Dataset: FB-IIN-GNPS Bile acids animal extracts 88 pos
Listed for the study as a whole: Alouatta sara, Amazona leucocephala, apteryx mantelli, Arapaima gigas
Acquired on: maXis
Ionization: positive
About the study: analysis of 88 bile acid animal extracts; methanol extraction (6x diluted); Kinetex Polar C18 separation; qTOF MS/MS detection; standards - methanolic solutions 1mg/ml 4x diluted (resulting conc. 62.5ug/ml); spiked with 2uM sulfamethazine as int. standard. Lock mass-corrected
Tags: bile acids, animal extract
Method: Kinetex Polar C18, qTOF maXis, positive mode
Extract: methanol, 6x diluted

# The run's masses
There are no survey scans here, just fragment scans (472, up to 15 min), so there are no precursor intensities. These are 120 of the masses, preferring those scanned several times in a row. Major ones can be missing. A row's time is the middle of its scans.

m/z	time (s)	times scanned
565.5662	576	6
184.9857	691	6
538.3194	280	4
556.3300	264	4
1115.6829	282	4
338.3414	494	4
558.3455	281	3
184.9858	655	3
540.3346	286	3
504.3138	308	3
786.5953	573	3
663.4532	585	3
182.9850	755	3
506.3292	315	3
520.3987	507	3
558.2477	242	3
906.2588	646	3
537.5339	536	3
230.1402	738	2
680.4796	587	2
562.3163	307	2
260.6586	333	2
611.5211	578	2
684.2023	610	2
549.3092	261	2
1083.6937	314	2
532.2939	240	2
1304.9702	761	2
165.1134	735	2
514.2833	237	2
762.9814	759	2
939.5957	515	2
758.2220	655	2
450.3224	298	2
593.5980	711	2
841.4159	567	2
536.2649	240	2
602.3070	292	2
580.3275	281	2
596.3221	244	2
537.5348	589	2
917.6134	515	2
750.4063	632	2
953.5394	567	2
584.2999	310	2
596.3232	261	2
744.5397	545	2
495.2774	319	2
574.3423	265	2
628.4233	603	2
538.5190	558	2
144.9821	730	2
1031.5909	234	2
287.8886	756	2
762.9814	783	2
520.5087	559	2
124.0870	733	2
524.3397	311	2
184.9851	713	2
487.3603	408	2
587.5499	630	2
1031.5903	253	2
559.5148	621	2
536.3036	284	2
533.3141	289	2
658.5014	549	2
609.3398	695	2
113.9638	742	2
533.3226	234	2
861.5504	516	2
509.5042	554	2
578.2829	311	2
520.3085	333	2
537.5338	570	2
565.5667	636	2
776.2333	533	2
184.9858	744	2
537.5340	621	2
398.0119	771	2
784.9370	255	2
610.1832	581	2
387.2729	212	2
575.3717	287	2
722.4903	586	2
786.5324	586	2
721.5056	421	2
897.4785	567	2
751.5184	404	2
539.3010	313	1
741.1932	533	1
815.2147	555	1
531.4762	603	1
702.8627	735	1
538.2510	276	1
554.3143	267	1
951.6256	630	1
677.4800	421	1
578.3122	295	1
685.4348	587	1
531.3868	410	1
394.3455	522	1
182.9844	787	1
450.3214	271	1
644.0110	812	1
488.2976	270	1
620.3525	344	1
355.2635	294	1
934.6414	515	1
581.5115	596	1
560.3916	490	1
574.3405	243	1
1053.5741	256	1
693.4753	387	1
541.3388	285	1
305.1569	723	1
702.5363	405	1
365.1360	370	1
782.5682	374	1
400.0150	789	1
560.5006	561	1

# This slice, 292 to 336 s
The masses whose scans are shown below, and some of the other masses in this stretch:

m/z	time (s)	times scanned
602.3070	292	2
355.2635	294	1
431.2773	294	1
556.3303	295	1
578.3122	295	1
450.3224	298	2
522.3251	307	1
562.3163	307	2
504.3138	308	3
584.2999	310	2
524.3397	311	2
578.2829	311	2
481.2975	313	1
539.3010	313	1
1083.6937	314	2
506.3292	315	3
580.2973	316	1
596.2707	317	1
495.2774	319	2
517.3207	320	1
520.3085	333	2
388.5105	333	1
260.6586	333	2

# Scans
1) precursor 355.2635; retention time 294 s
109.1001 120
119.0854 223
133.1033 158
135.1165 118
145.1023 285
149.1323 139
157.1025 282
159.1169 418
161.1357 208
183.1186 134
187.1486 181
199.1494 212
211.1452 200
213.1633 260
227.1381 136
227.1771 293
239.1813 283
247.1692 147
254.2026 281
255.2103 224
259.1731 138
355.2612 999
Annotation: The ion is C24H35O2+.

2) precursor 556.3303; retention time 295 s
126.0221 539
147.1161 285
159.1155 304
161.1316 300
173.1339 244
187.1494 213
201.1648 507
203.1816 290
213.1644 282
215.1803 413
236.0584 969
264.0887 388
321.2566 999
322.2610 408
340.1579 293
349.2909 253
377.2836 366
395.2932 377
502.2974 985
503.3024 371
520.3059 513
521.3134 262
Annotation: Likely formula C29H49NO7S ([M+H]+, ion C29H50NO7S+). Likely class: Steroids and steroid derivatives.
Peaks:
  m/z 126.0221 C2H8NO3S+
  m/z 147.1161 C11H15+
  m/z 161.1316 C12H17+
  m/z 213.1644 C16H21+
  m/z 215.1803 C16H23+
  m/z 236.0584 C8H14NO5S+
  m/z 340.1579 C17H26NO4S+
  m/z 377.2836 C27H37O+
  m/z 395.2932 C27H39O2+
  m/z 502.2974 C29H44NO4S+ loss of 3 H2O
Ranked candidates for C29H49NO7S [M+H]+:
  0.23 CC(C(=O)CCC(C)C1CCC2C3C(O)CC4CC(O)CCC4(C)C3CCC12C)C(=O)NCCS(=O)(=O)O (in silico)
  0.77 none of these

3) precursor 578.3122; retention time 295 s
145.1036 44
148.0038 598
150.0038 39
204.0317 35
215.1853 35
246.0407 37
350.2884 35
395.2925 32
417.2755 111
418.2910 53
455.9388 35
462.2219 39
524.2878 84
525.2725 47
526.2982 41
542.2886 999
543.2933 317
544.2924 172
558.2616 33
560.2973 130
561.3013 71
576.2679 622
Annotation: Comes out with scan 2, and together they fit one molecule, C29H49NO7S, as [M+H]+ there and [M+Na]+ here. That would make the ion C29H49NNaO7S+.

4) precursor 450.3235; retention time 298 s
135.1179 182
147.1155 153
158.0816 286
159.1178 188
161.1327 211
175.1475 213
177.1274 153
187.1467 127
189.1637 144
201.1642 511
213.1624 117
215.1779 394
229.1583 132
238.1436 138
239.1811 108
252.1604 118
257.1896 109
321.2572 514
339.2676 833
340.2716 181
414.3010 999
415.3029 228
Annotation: Likely Glycoursodeoxycholic acid, CC(CCC(=O)NCC(=O)O)C1CCC2C3C(O)CC4CC(O)CCC4(C)C3CCC12C (C26H43NO5, [M+H]+). Likely class: Steroids and steroid derivatives.
Peaks:
  m/z 158.0816 C7H12NO3+ (piece *C(C)CCC(=O)NCC(=O)O)
  m/z 159.1178 C12H15+
  m/z 161.1327 C12H17+
  m/z 175.1475 C13H19+
  m/z 177.1274 C12H17O+
  m/z 189.1637 C14H21+
  m/z 201.1642 C15H21+
  m/z 229.1583 C16H21O+
  m/z 238.1436 C13H20NO3+
  m/z 257.1896 C18H25O+ loss of C8H19NO4
  m/z 321.2572 C24H33+
  m/z 339.2676 C24H35O+
  m/z 414.3010 C26H40NO3+ loss of 2 H2O
Ranked candidates for C26H43NO5 [M+H]+:
  0.84 Glycoursodeoxycholic acid, CC(CCC(=O)NCC(=O)O)C1CCC2C3C(O)CC4CC(O)CCC4(C)C3CCC12C
  0.03 glycodeoxycholic acid, CC(CCC(=O)NCC(=O)O)C1CCC2C3CCC4CC(O)CCC4(C)C3CC(O)C12C
  0.13 none of these

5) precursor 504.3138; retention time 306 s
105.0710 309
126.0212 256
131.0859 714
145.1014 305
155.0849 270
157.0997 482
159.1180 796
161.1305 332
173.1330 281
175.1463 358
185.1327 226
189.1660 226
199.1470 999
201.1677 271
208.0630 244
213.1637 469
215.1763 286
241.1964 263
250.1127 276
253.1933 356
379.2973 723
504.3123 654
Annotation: The ion is C29H46NO4S+. Another ion of the same compound would help confirm this.

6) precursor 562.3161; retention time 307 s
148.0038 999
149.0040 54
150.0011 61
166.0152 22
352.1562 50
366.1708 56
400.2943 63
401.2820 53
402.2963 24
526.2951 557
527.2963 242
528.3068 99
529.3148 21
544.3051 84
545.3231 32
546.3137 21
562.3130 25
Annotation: Best ion formula, uncertain: C29H49NNaO6S+. Likely class: Steroids and steroid derivatives.
Peaks:
  m/z 149.0040 C6H6NaOS+
  m/z 352.1562 C16H27NNaO4S+
  m/z 366.1708 C17H29NNaO4S+ loss of C12H20O2
  m/z 544.3051 C29H47NNaO5S+ loss of H2O
  m/z 562.3130 C29H49NNaO6S+ (precursor)
Ranked candidates for C29H49NO6S [M+Na]+:
  0.07 CCC1C(=O)C2C3CCC(C(C)CC(C)C(=O)NCCS(=O)(=O)O)C3(C)CCC2C2(C)CCC(O)CC12
  0.06 CC(C=CCC(C)C1CCC2C3C(O)CC4CC(O)CCC4(C)C3CCC12C)C(=O)NCCS(=O)(=O)O (in silico)
  0.87 none of these

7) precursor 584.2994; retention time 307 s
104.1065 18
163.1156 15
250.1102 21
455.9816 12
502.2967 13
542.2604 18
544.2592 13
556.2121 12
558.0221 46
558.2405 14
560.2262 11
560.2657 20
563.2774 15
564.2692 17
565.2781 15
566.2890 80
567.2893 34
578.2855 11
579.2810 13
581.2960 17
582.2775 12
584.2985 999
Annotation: Mass differences fit H2O to 566.2890. Small ions: 104.1065 C5H14NO+.

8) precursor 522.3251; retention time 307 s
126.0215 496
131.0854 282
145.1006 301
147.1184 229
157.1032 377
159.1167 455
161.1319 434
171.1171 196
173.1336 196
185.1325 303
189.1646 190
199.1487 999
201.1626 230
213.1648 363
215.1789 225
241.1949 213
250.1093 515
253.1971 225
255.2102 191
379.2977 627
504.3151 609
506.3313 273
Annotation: Likely formula C29H51NO7S ([M+H-2H2O]+, ion C29H48NO5S+). Likely class: Steroids and steroid derivatives.
Peaks:
  m/z 126.0215 C2H8NO3S+
  m/z 131.0854 C10H11+
  m/z 145.1006 C11H13+
  m/z 159.1167 C12H15+
  m/z 161.1319 C12H17+
  m/z 171.1171 C13H15+
  m/z 185.1325 C14H17+
  m/z 189.1646 C14H21+
  m/z 199.1487 C15H19+
  m/z 215.1789 C16H23+
  m/z 241.1949 C18H25+
  m/z 255.2102 C19H27+
  m/z 504.3151 C29H46NO4S+ loss of H2O

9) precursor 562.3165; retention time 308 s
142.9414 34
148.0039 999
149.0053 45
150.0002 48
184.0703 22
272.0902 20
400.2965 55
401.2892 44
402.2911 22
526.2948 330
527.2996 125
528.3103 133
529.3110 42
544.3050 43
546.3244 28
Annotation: Best ion formula, uncertain: C29H49NNaO6S+. Likely class: Steroids and steroid derivatives.
Peaks:
  m/z 148.0039 C2H7NNaO3S+
  m/z 401.2892 C22H41O6+ loss of C7H8NNaS
  m/z 544.3050 C29H47NNaO5S+ loss of H2O
Ranked candidates for C29H49NO6S [M+Na]+:
  0.07 CCC1C(=O)C2C3CCC(C(C)CC(C)C(=O)NCCS(=O)(=O)O)C3(C)CCC2C2(C)CCC(O)CC12
  0.06 CC(C=CCC(C)C1CCC2C3C(O)CC4CC(O)CCC4(C)C3CCC12C)C(=O)NCCS(=O)(=O)O (in silico)
  0.87 none of these

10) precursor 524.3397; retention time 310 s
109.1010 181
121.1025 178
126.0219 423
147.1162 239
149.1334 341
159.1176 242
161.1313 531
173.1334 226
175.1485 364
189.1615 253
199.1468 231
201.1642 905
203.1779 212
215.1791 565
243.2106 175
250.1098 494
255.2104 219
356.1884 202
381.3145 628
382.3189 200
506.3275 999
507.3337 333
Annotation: The ion is C29H50NO5S+. Likely class: Steroids and steroid derivatives.
Peaks:
  m/z 109.1010 C8H13+
  m/z 126.0219 C2H8NO3S+
  m/z 147.1162 C11H15+
  m/z 149.1334 C11H17+
  m/z 159.1176 C12H15+
  m/z 173.1334 C13H17+
  m/z 175.1485 C13H19+
  m/z 201.1642 C15H21+
  m/z 215.1791 C16H23+
  m/z 243.2106 C18H27+
  m/z 250.1098 C10H20NO4S+
  m/z 255.2104 C19H27+
  m/z 356.1884 C18H30NO4S+ loss of C11H20O
  m/z 381.3145 C27H41O+

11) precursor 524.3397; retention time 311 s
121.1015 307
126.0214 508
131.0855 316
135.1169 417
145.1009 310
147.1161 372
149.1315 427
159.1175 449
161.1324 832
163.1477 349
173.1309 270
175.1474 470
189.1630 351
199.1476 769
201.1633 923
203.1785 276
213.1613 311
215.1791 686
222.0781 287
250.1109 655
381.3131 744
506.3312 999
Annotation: [M+H-H2O]+ of C29H51NO6S; a weak lead is 3alpha,7alpha-dihydroxy-5beta-cholestan-26-oyl taurine, CC(CCCC(C)C1CCC2C3C(O)CC4CC(O)CCC4(C)C3CCC12C)C(=O)NCCS(=O)(=O)O or something close to it. Likely class: Steroids and steroid derivatives.
Peaks:
  m/z 121.1015 C9H13+
  m/z 126.0214 C2H8NO3S+
  m/z 131.0855 C10H11+
  m/z 135.1169 C10H15+
  m/z 145.1009 C11H13+
  m/z 147.1161 C11H15+
  m/z 149.1315 C11H17+
  m/z 159.1175 C12H15+
  m/z 161.1324 C12H17+
  m/z 163.1477 C12H19+
  m/z 175.1474 C13H19+
  m/z 189.1630 C14H21+
  m/z 199.1476 C15H19+
  m/z 201.1633 C15H21+
  m/z 203.1785 C15H23+
  m/z 215.1791 C16H23+
  m/z 250.1109 C10H20NO4S+
  m/z 506.3312 C29H48NO4S+ loss of H2O
Ranked candidates for C29H51NO6S [M+H-H2O]+:
  0.41 3alpha,7alpha-dihydroxy-5beta-cholestan-26-oyl taurine, CC(CCCC(C)C1CCC2C3C(O)CC4CC(O)CCC4(C)C3CCC12C)C(=O)NCCS(=O)(=O)O
  0.59 none of these

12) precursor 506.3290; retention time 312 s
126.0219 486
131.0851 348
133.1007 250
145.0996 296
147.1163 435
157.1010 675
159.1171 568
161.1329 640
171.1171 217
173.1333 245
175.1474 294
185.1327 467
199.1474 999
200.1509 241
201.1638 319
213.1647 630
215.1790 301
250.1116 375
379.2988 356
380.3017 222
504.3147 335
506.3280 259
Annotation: Elutes with scan 11, and together they fit one molecule, C29H51NO6S, as [M+H-H2O]+ there and [M+H-2H2O]+ here. The ion is then C29H48NO4S+.
Peaks:
  m/z 126.0219 C2H8NO3S+
  m/z 131.0851 C10H11+
  m/z 133.1007 C10H13+
  m/z 147.1163 C11H15+
  m/z 157.1010 C12H13+
  m/z 159.1171 C12H15+
  m/z 161.1329 C12H17+
  m/z 171.1171 C13H15+
  m/z 173.1333 C13H17+
  m/z 175.1474 C13H19+
  m/z 185.1327 C14H17+
  m/z 199.1474 C15H19+
  m/z 201.1638 C15H21+
  m/z 213.1647 C16H21+
  m/z 215.1790 C16H23+
  m/z 250.1116 C10H20NO4S+
  m/z 379.2988 C27H39O+
  m/z 506.3280 C29H48NO4S+ (precursor)
Ranked candidates for C29H51NO6S [M+H-2H2O]+:
  0.44 3alpha,7alpha-dihydroxy-5beta-cholestan-26-oyl taurine, CC(CCCC(C)C1CCC2C3C(O)CC4CC(O)CCC4(C)C3CCC12C)C(=O)NCCS(=O)(=O)O
  0.56 none of these

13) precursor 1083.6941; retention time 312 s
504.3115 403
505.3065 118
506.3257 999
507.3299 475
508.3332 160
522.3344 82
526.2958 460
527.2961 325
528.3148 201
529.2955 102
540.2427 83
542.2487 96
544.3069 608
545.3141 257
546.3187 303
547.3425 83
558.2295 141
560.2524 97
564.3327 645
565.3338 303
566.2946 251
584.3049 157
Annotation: Comes out with scan 11, and the two masses fit one molecule, C29H51NO6S, as [M+H-H2O]+ there and [2M+H]+ here. The ion is then C58H103N2O12S2+.

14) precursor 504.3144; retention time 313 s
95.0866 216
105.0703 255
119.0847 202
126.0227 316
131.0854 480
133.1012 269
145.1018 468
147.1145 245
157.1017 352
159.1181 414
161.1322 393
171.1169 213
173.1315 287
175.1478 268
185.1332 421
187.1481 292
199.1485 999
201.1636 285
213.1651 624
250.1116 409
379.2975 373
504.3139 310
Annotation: Best ion formula, uncertain: C29H46NO4S+.
Peaks:
  m/z 105.0703 C8H9+
  m/z 119.0847 C9H11+
  m/z 126.0227 C2H8NO3S+
  m/z 131.0854 C10H11+
  m/z 133.1012 C10H13+
  m/z 145.1018 C11H13+
  m/z 157.1017 C12H13+
  m/z 161.1322 C12H17+
  m/z 171.1169 C13H15+
  m/z 173.1315 C13H17+
  m/z 175.1478 C13H19+
  m/z 185.1332 C14H17+
  m/z 187.1481 C14H19+
  m/z 199.1485 C15H19+
  m/z 201.1636 C15H21+
  m/z 250.1116 C10H20NO4S+
  m/z 504.3139 C29H46NO4S+ (precursor)

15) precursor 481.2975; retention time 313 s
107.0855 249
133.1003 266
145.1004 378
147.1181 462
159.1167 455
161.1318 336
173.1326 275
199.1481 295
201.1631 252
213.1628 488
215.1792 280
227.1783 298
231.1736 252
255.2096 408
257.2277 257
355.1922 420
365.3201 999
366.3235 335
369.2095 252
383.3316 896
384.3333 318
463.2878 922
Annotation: Likely formula C27H48O7S ([M+H-2H2O]+, ion C27H45O5S+). Likely class: Steroids and steroid derivatives.
Peaks:
  m/z 107.0855 C8H11+
  m/z 133.1003 C10H13+
  m/z 145.1004 C11H13+
  m/z 159.1167 C12H15+
  m/z 161.1318 C12H17+
  m/z 173.1326 C13H17+
  m/z 199.1481 C15H19+
  m/z 201.1631 C15H21+
  m/z 213.1628 C16H21+
  m/z 215.1792 C16H23+
  m/z 231.1736 C16H23O+
  m/z 369.2095 C20H33O4S+ loss of C7H12O
  m/z 383.3316 C27H43O+ loss of H2O4S
  m/z 463.2878 C27H43O4S+ loss of H2O
Ranked candidates for C27H48O7S [M+H-2H2O]+:
  0.10 CC(CCCC(C)C1CCC2C3C(O)CC4CC(O)CCC4(C)C3CC(O)C12C)COS(=O)(=O)O (in silico)
  0.90 none of these

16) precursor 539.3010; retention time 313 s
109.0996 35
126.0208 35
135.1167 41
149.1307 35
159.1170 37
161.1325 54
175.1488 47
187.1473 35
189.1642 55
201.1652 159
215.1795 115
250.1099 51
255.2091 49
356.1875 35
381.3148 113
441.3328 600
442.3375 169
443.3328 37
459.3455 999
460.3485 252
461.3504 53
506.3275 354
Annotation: Likely formula C27H48O7S ([M+Na]+, ion C27H48NaO7S+). Likely class: Steroids and steroid derivatives.
Peaks:
  m/z 135.1167 C10H15+
  m/z 161.1325 C12H17+
  m/z 175.1488 C13H19+
  m/z 189.1642 C14H21+
  m/z 215.1795 C16H23+
  m/z 441.3328 C27H46NaO3+ loss of H2O4S
  m/z 459.3455 C27H48NaO4+ loss of SO3

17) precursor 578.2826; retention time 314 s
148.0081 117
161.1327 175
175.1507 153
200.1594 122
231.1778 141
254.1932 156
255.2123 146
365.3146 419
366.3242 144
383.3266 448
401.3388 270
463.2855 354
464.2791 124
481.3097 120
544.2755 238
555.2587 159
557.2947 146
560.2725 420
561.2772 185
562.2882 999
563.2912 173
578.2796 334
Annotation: Mass differences fit H2O to 560.2725. Small ions: 161.1327 C12H17+.

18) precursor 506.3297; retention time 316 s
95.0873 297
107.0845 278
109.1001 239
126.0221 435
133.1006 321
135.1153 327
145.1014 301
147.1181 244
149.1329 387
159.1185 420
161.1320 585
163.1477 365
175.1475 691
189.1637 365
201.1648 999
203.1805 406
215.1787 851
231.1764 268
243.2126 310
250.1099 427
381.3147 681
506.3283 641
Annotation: Comes out with scan 11, and the two masses fit one molecule, C29H51NO6S, as [M+H-H2O]+ there and [M+H-2H2O]+ here. That would make the ion C29H48NO4S+.
Peaks:
  m/z 126.0221 C2H8NO3S+
  m/z 133.1006 C10H13+
  m/z 145.1014 C11H13+
  m/z 149.1329 C11H17+
  m/z 161.1320 C12H17+
  m/z 163.1477 C12H19+
  m/z 175.1475 C13H19+
  m/z 189.1637 C14H21+
  m/z 215.1787 C16H23+
  m/z 250.1099 C10H20NO4S+
  m/z 381.3147 C27H41O+ loss of C2H7NO3S
  m/z 506.3283 C29H48NO4S+ (precursor)
Ranked candidates for C29H51NO6S [M+H-2H2O]+:
  0.48 3alpha,7alpha-dihydroxy-5beta-cholestan-26-oyl taurine, CC(CCCC(C)C1CCC2C3C(O)CC4CC(O)CCC4(C)C3CCC12C)C(=O)NCCS(=O)(=O)O
  0.52 none of these

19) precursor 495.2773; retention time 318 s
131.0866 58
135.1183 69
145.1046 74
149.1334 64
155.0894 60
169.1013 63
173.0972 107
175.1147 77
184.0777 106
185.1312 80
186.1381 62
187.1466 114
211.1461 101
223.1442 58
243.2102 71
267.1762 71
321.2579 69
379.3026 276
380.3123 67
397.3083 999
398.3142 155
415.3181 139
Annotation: Best ion formula, uncertain: C27H43O6S+.

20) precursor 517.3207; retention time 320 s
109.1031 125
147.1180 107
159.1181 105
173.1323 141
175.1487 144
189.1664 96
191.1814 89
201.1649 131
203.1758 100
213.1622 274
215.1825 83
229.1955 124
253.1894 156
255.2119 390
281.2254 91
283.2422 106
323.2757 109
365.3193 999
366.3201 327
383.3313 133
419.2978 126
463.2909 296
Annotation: Small ions: 173.1323 C13H17+.

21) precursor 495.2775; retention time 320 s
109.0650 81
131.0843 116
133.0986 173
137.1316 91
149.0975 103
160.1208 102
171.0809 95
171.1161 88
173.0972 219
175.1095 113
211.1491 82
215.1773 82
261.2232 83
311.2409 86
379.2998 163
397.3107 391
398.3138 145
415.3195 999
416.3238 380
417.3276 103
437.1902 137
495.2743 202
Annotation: Best ion formula, uncertain: C27H43O6S+.

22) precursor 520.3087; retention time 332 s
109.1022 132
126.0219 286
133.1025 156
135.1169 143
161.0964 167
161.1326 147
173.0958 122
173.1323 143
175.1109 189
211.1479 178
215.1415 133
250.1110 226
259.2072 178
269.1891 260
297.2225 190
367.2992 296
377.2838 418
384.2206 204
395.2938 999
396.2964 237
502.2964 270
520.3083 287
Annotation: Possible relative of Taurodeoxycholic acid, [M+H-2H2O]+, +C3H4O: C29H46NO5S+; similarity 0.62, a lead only. Small ions: 173.1323 C13H17+, 161.1326 C12H17+, 135.1169 C10H15+.

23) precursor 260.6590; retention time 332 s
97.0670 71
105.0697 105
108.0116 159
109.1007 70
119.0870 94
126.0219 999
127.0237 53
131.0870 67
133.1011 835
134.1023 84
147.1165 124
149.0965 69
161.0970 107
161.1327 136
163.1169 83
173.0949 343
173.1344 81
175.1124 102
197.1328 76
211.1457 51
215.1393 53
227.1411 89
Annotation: Unknown.

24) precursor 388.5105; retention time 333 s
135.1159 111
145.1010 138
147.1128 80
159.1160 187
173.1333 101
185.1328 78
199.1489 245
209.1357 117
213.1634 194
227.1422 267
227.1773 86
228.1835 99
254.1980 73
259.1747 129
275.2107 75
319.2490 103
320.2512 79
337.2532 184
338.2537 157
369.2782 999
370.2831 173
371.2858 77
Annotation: Small ions: 147.1128 C6H15N2O2+, 145.1010 C11H13+.

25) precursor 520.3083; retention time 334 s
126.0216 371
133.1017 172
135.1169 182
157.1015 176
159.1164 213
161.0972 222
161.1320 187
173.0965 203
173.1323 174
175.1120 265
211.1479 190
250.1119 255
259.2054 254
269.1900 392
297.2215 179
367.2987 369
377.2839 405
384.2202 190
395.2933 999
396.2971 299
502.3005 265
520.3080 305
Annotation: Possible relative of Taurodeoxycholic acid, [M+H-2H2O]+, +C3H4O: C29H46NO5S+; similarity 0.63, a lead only. Small ions: 173.1323 C13H17+, 161.1320 C12H17+, 159.1164 C12H15+, 157.1015 C12H13+, 135.1169 C10H15+.

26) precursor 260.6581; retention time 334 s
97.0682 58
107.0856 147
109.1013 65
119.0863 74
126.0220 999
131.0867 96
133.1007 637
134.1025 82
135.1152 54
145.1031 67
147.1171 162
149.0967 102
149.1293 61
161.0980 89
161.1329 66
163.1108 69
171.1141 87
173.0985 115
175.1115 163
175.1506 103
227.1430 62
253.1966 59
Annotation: No confident match or formula.

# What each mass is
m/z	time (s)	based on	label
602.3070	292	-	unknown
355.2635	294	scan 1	probably C24H35O2+
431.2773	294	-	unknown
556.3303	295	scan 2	probably C29H49NO7S [M+H]+
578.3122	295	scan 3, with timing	probably [M+Na]+ of the molecule that gives 556.3303 (C29H49NO7S)
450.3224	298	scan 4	likely Glycoursodeoxycholic acid, C26H43NO5 [M+H]+
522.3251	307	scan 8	probably C29H51NO7S [M+H-2H2O]+
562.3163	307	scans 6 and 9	tentatively C29H49NNaO6S+
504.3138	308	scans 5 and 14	probably C29H46NO4S+
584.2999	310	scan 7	unknown
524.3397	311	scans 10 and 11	tentatively 3alpha,7alpha-dihydroxy-5beta-cholestan-26-oyl taurine or an isomer, C29H51NO6S [M+H-H2O]+
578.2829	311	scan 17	unknown
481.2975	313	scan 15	probably C27H48O7S [M+H-2H2O]+
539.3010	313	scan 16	probably C27H48O7S [M+Na]+
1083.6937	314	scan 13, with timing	probably [2M+H]+ of the molecule that gives 524.3397 (C29H51NO6S)
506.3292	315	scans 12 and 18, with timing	probably [M+H-2H2O]+ of the molecule that gives 524.3397 (C29H51NO6S)
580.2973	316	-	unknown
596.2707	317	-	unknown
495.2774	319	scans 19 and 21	tentatively C27H43O6S+
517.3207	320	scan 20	unknown
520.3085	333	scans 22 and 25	unknown
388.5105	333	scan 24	unknown
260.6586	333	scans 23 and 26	unknown

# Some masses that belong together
- At 295 s, 2 masses probably come from one molecule, C29H49NO7S: 556.3303 [M+H]+ and 578.3122 [M+Na]+.
- At 311 s, 3 masses probably come from one molecule, tentatively 3alpha,7alpha-dihydroxy-5beta-cholestan-26-oyl taurine or an isomer (C29H51NO6S): 524.3397 [M+H-H2O]+, 506.3292 [M+H-2H2O]+ and 1083.6937 [2M+H]+.